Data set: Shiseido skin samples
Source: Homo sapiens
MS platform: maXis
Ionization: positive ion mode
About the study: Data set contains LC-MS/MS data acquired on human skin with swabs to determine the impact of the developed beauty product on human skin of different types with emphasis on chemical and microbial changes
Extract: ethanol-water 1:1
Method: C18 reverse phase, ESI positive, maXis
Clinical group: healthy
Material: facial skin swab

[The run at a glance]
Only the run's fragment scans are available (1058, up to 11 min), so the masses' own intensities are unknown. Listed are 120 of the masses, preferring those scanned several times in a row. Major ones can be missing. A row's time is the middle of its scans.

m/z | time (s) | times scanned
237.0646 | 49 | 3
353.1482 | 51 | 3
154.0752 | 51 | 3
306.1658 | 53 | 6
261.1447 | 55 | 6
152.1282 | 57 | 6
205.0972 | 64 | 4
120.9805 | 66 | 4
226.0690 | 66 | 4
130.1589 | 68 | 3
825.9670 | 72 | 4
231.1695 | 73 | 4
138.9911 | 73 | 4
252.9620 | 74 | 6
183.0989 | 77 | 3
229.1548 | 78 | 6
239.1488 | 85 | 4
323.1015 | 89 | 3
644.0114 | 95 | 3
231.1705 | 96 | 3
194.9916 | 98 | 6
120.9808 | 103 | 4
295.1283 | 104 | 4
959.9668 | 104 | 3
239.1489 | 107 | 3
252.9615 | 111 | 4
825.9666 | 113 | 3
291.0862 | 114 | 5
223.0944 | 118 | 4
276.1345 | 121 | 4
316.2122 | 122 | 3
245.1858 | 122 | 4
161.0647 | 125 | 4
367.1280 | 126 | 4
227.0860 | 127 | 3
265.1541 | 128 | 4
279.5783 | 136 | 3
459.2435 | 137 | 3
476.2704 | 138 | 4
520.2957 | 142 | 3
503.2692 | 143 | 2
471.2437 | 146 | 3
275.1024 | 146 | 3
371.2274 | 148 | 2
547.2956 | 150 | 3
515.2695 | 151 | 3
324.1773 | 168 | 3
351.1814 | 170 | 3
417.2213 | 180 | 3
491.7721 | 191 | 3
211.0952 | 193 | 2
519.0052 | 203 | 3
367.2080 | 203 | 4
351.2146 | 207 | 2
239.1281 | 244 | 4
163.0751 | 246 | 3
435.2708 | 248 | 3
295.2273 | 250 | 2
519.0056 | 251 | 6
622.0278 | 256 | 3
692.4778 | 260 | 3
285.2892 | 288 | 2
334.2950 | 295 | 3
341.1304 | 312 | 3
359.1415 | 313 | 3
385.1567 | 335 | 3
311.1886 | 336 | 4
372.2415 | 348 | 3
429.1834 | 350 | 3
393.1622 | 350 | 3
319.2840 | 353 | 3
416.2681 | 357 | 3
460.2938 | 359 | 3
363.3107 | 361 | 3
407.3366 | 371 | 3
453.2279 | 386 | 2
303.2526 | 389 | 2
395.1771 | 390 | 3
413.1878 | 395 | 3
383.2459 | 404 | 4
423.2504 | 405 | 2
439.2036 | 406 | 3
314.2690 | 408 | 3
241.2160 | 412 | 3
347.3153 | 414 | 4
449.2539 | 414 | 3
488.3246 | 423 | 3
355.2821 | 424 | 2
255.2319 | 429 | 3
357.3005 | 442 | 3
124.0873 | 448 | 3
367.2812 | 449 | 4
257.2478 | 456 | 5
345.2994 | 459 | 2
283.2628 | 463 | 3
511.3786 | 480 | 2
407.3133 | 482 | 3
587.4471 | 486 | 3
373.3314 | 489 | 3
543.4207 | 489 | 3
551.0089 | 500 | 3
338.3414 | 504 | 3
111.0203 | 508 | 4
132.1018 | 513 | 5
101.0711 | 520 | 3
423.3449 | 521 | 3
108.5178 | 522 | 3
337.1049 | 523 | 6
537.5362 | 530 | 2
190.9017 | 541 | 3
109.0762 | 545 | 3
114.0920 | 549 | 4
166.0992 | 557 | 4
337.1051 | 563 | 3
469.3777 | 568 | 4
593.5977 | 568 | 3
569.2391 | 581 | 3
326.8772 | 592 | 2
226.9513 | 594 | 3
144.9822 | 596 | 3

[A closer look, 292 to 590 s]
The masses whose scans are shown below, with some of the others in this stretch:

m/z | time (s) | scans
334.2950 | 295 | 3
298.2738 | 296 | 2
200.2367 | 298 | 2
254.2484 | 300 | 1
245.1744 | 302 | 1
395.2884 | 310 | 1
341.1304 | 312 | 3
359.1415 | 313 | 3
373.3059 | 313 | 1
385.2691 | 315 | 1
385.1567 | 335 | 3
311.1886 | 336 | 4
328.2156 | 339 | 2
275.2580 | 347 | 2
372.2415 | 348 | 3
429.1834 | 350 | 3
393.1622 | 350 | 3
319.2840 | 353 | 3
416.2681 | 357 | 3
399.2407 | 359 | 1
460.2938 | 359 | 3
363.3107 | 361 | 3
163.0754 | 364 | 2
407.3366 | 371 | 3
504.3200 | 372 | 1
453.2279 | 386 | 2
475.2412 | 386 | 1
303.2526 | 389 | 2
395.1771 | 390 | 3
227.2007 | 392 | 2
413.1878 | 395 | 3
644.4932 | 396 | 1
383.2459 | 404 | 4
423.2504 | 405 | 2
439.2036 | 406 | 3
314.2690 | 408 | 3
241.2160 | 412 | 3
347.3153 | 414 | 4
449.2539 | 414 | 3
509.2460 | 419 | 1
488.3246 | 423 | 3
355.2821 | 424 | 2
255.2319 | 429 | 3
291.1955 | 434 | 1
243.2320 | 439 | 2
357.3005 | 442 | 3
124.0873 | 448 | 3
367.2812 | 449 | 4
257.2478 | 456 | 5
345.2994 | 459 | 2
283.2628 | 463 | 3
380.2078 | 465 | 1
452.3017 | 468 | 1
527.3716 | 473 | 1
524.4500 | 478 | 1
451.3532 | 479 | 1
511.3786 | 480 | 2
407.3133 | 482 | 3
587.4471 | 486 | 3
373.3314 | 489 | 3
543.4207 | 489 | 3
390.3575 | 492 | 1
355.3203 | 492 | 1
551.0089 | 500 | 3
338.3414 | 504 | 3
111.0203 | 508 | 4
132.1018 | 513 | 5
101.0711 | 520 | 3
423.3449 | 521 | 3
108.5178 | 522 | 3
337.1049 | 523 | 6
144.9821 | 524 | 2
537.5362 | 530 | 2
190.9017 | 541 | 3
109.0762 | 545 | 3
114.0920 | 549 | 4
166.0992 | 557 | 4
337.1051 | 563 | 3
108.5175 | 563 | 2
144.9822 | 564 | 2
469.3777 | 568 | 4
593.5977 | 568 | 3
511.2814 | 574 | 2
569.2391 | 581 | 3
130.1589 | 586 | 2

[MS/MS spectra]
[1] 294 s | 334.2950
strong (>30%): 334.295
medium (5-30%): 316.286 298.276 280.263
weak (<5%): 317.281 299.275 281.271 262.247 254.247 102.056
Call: Tentative composition C18H40NO4+. Estimated probability 0.61.
Annotated peaks:
  102.056 = C4H8NO2+
  254.247 = C16H32NO+
  280.263 = C18H34NO+ (loss of 3 H2O)
  298.276 = C18H36NO2+ (loss of 2 H2O)
  316.286 = C18H38NO3+ (loss of H2O)
  334.295 = precursor

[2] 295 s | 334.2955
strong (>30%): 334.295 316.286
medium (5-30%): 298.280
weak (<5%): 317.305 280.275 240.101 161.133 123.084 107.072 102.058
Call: Tentative composition C18H40NO4+. Estimated probability 0.57.
Annotated peaks:
  107.072 = C4H11O3+
  161.133 = C12H17+
  316.286 = C18H38NO3+ (loss of H2O)
  334.295 = precursor

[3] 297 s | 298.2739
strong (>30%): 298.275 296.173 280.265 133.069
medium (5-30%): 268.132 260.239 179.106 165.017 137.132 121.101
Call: Composition C18H36NO2+; not identified further.

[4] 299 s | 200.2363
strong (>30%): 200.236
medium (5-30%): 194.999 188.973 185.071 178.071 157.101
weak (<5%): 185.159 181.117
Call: Tentative composition C13H30N+. This scan alone may not settle the call.

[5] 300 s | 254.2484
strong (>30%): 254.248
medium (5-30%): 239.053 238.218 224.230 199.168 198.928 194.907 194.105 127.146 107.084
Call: Tentative composition C16H32NO+. This ion alone may not settle the call.

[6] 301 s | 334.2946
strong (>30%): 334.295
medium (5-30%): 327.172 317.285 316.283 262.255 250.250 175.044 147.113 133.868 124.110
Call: Tentative composition C18H40NO4+. This scan alone may not settle the call.

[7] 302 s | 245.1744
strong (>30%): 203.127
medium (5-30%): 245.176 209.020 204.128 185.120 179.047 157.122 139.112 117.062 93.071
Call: C13H25O4+; most likely C13H24O4 as [M+H]+. No structure assigned. This scan alone may not settle the call. Estimated probability 0.88.
Annotated peaks:
  93.071 = C7H9+
  139.112 = C9H15O+
  157.122 = C9H17O2+ (loss of C4H8O2)
  203.127 = C10H19O4+ (loss of C3H6)
  245.176 = precursor

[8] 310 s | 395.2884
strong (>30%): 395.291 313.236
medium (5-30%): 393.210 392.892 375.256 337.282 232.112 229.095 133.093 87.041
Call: Tentative composition C20H40N2NaO4+. This ion alone may not settle the call.

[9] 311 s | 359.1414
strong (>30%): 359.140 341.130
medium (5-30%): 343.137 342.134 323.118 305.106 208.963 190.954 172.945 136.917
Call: Neutral losses: H2O to 341.130, 2 H2O to 323.118.

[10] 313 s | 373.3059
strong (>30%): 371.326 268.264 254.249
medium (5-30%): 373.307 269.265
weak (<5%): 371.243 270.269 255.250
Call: Likely CCCCCCCCCCCCCC(=O)NCCN(CCO)CC(=O)O or a close isomer (C20H40N2O4, [M+H]+). Estimated probability 0.76. Class: Carboxylic acids and derivatives. This scan alone may not settle the call.
Annotated peaks:
  254.249 = C16H32NO+
  268.264 = C17H34NO+
  373.307 = precursor

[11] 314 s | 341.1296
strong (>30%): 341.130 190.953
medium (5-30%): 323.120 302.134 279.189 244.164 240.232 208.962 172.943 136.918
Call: Neutral losses: H2O to 323.120.

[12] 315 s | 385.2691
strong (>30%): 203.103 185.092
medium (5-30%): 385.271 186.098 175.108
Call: Formula candidates: C20H37N2O5+ 0.23.

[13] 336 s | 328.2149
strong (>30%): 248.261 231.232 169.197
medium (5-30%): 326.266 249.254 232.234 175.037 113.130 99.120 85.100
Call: Tentative composition C14H34NO5S+. This ion alone may not settle the call.

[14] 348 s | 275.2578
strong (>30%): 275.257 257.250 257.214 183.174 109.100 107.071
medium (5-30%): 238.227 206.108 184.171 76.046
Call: Tentative composition C16H35O3+. This scan alone may not settle the call. Much of the strong signal is not assigned to this ion.

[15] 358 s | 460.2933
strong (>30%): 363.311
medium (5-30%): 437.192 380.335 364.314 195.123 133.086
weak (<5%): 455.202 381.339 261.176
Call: [M+NH4]+ of C20H42O8S; a weak lead is CCCCCCCCCCCCOCCOCCOCCOCCOS(=O)(=O)O or something close to it. Estimated probability 0.62.
Annotated peaks:
  133.086 = C6H13O3+
  195.123 = C8H19O5+
  363.311 = C20H43O5+ (loss of H3NO3S)

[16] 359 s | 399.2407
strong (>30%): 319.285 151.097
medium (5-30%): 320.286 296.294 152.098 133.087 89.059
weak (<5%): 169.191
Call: [M+H]+ of C18H38O7S; a weak lead is 2-[2-(2-dodecoxyethoxy)ethoxy]ethyl hydrogen sulfate, CCCCCCCCCCCCOCCOCCOCCOS(=O)(=O)O or something close to it. Estimated probability 0.56.
Annotated peaks:
  89.059 = C4H9O2+
  133.087 = C6H13O3+
  151.097 = C6H15O4+
  319.285 = C18H39O4+ (loss of SO3)

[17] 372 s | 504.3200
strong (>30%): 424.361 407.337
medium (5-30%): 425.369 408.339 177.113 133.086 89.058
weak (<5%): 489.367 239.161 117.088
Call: [M+NH4]+ of C22H46O9S; a weak lead is C12-alkyl-5-ethoxy-sulfate, CCCCCCCCCCCCOCCOCCOCCOCCOCCOS(=O)(=O)O or something close to it.

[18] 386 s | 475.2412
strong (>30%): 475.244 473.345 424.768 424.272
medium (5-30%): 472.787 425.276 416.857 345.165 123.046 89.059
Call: Small ions: 89.059 C4H9O2+. Possible markers: 89.059 (polyethylene glycol unit).

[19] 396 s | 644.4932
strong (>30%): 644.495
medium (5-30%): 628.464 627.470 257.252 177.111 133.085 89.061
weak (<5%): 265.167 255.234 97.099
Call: Tentative composition C32H70NO11+. Estimated probability 0.75.
Annotated peaks:
  89.061 = C4H9O2+
  133.085 = C6H13O3+
  177.111 = C8H17O4+
  255.234 = C16H31O2+
  627.470 = C32H67O11+ (loss of NH3)
  628.464 = C31H66NO11+ (loss of CH4)
  644.495 = precursor

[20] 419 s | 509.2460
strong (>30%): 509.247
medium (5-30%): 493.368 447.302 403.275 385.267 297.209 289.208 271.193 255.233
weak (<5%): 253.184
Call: No confident match or formula.

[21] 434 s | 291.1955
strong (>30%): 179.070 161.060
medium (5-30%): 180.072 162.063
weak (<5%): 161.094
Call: Likely Octinoxate, CCCCC(CC)COC(=O)C=Cc1ccc(OC)cc1 (C18H26O3, [M+H]+). Estimated probability 0.72. Class: Cinnamic acids and derivatives. This scan alone may not settle the call.
Annotated peaks:
  161.060 = C10H9O2+
  179.070 = C10H11O3+
Chance of each structure for C18H26O3 [M+H]+:
  72% Octinoxate, CCCCC(CC)COC(=O)C=Cc1ccc(OC)cc1
  6% octyl 3-(4-methoxyphenyl)prop-2-enoate, CCCCCCCCOC(=O)C=Cc1ccc(OC)cc1
  3% octan-2-yl (E)-3-(4-methoxyphenyl)prop-2-enoate, CCCCCCC(C)OC(=O)C=Cc1ccc(OC)cc1
  19% something else

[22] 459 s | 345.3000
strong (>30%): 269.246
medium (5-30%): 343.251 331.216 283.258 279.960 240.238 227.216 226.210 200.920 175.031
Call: Tentative composition C20H41O4+. This scan alone may not settle the call. Much of the strong signal is not assigned to this ion.

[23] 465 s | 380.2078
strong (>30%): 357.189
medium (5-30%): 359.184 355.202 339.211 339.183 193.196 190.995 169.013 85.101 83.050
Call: Tentative composition C20H30NO6+. Much of the strong signal is not assigned to this ion.

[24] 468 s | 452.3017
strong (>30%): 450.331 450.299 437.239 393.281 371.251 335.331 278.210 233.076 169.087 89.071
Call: Small ions: 89.071 C3H9N2O+.

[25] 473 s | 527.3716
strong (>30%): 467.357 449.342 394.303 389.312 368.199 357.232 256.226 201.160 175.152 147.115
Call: Composition C33H51O5+; not identified further. This scan alone may not settle the call. Much of the strong signal is not assigned to this ion.

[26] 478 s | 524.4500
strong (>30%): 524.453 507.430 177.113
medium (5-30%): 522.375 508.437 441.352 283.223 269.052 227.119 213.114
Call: Composition C28H62NO7+; not identified further. This scan alone may not settle the call.

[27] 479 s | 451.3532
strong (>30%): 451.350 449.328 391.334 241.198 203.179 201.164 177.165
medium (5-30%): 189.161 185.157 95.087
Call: Neutral losses: C2H4O2 to 391.334. Small ions: 95.087 C7H11+. Formula candidates: C26H47N2O4+ 0.27.

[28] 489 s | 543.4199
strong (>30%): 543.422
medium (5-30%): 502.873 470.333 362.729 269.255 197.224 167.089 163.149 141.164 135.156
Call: Small ions: 163.149 C12H19+, 141.164 C10H21+.

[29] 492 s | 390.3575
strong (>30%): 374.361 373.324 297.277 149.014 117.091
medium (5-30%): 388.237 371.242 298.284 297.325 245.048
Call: Tentative composition C22H48NO4+. This ion alone may not settle the call.

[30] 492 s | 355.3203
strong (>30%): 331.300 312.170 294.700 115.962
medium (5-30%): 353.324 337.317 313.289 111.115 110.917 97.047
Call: Tentative composition C22H43O3+. This ion alone may not settle the call. Much of the strong signal is not assigned to this ion.

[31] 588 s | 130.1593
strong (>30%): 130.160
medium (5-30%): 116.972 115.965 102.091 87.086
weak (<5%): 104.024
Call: Tentative composition C8H20N+.

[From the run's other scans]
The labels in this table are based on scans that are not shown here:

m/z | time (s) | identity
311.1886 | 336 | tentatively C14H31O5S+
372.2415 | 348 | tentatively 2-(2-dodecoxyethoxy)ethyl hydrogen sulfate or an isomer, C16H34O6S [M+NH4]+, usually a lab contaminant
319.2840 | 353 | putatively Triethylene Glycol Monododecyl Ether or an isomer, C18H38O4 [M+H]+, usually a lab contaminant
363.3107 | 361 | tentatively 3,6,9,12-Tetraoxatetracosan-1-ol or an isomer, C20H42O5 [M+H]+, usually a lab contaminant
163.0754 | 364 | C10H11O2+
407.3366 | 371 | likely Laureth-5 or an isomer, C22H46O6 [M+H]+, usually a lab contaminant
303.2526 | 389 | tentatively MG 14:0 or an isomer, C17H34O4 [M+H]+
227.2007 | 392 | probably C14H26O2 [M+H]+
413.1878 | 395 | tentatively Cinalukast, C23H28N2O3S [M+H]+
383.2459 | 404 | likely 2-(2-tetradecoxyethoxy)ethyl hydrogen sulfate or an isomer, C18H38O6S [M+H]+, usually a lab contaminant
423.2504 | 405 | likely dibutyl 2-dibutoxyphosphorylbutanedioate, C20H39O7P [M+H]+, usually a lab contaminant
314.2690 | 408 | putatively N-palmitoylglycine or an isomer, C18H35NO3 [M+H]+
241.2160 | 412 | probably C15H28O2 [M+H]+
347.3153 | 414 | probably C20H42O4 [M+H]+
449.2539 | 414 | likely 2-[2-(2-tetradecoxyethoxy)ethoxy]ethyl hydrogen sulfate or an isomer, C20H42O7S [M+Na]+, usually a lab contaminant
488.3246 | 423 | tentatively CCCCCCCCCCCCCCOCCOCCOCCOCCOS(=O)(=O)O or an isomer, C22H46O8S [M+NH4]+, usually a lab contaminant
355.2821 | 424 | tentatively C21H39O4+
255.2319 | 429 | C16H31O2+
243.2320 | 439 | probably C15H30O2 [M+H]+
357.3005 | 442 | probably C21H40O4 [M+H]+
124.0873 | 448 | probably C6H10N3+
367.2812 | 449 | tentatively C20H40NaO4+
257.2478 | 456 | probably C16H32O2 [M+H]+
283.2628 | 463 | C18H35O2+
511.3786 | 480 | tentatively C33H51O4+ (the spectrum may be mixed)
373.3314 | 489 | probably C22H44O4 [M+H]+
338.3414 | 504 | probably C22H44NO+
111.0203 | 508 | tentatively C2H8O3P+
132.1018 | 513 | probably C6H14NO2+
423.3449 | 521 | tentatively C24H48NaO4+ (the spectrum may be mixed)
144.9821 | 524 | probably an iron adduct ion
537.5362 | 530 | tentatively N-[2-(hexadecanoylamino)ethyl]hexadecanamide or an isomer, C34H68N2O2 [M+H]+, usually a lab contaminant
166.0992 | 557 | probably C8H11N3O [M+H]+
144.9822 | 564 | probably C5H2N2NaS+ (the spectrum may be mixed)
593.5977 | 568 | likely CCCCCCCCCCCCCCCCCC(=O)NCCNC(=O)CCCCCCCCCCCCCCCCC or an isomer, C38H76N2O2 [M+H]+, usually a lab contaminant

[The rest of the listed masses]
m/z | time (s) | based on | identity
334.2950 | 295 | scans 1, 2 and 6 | tentatively C18H40NO4+
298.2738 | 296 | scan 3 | probably C18H36NO2+
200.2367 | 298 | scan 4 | tentatively C13H30N+
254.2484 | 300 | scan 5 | tentatively C16H32NO+
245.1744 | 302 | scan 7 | probably C13H24O4 [M+H]+
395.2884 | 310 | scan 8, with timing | probably [M+Na]+ of the molecule that gives 373.3059 (likely CCCCCCCCCCCCCC(=O)NCCN(CCO)CC(=O)O or an isomer), usually a lab contaminant
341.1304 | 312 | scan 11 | unknown
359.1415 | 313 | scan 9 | unknown
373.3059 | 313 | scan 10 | likely CCCCCCCCCCCCCC(=O)NCCN(CCO)CC(=O)O or an isomer, C20H40N2O4 [M+H]+, usually a lab contaminant
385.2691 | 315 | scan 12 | unknown
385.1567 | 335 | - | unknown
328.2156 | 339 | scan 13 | tentatively C14H34NO5S+, in a PEG-type series, so probably a contaminant
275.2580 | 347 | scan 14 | tentatively C16H35O3+ (the spectrum may be mixed), in a PEG-type series, so probably a contaminant
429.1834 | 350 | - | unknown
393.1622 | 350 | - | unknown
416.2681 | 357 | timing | probably [M+NH4]+ of the molecule that gives 399.2407 (C18H38O7S), usually a lab contaminant
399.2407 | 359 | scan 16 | tentatively 2-[2-(2-dodecoxyethoxy)ethoxy]ethyl hydrogen sulfate or an isomer, C18H38O7S [M+H]+, usually a lab contaminant
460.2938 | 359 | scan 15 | tentatively CCCCCCCCCCCCOCCOCCOCCOCCOS(=O)(=O)O or an isomer, C20H42O8S [M+NH4]+, usually a lab contaminant
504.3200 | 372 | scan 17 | tentatively C12-alkyl-5-ethoxy-sulfate or an isomer, C22H46O9S [M+NH4]+, usually a lab contaminant
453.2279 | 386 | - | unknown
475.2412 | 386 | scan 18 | unknown
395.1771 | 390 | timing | probably [M+H-H2O]+ of the molecule that gives 413.1878 (tentatively Cinalukast)
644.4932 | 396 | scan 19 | tentatively C32H70NO11+
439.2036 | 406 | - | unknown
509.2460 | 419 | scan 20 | unknown
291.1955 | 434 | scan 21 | likely Octinoxate, C18H26O3 [M+H]+, usually a lab contaminant
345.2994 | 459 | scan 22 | tentatively C20H41O4+ (the spectrum may be mixed)
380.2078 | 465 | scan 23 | tentatively C20H30NO6+ (the spectrum may be mixed)
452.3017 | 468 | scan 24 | unknown
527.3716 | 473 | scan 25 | probably C33H51O5+ (the spectrum may be mixed)
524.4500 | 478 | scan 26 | probably C28H62NO7+
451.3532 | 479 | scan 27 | unknown
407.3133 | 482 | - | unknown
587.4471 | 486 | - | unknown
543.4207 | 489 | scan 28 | unknown
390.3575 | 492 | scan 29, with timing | probably [M+NH4]+ of the molecule that gives 373.3314 (C22H44O4)
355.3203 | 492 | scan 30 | tentatively C22H43O3+ (the spectrum may be mixed)
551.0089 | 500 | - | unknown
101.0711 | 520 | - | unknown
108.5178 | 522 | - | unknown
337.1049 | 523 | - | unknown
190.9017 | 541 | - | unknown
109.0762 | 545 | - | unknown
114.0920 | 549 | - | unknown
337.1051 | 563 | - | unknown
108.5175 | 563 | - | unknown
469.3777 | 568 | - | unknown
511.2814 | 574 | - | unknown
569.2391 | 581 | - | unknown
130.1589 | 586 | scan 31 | tentatively C8H20N+

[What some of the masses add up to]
- At 313 s, 2 masses probably come from one molecule, likely CCCCCCCCCCCCCC(=O)NCCN(CCO)CC(=O)O or an isomer (C20H40N2O4), usually a lab contaminant: 373.3059 [M+H]+ and 395.2884 [M+Na]+.
- At 359 s, 2 masses probably come from one molecule, tentatively 2-[2-(2-dodecoxyethoxy)ethoxy]ethyl hydrogen sulfate or an isomer (C18H38O7S), usually a lab contaminant: 399.2407 [M+H]+ and 416.2681 [M+NH4]+.
- At 395 s, 2 masses probably come from one molecule, tentatively Cinalukast (C23H28N2O3S): 413.1878 [M+H]+ and 395.1771 [M+H-H2O]+.
- At 489 s, 2 masses probably come from one molecule, C22H44O4: 373.3314 [M+H]+ and 390.3575 [M+NH4]+.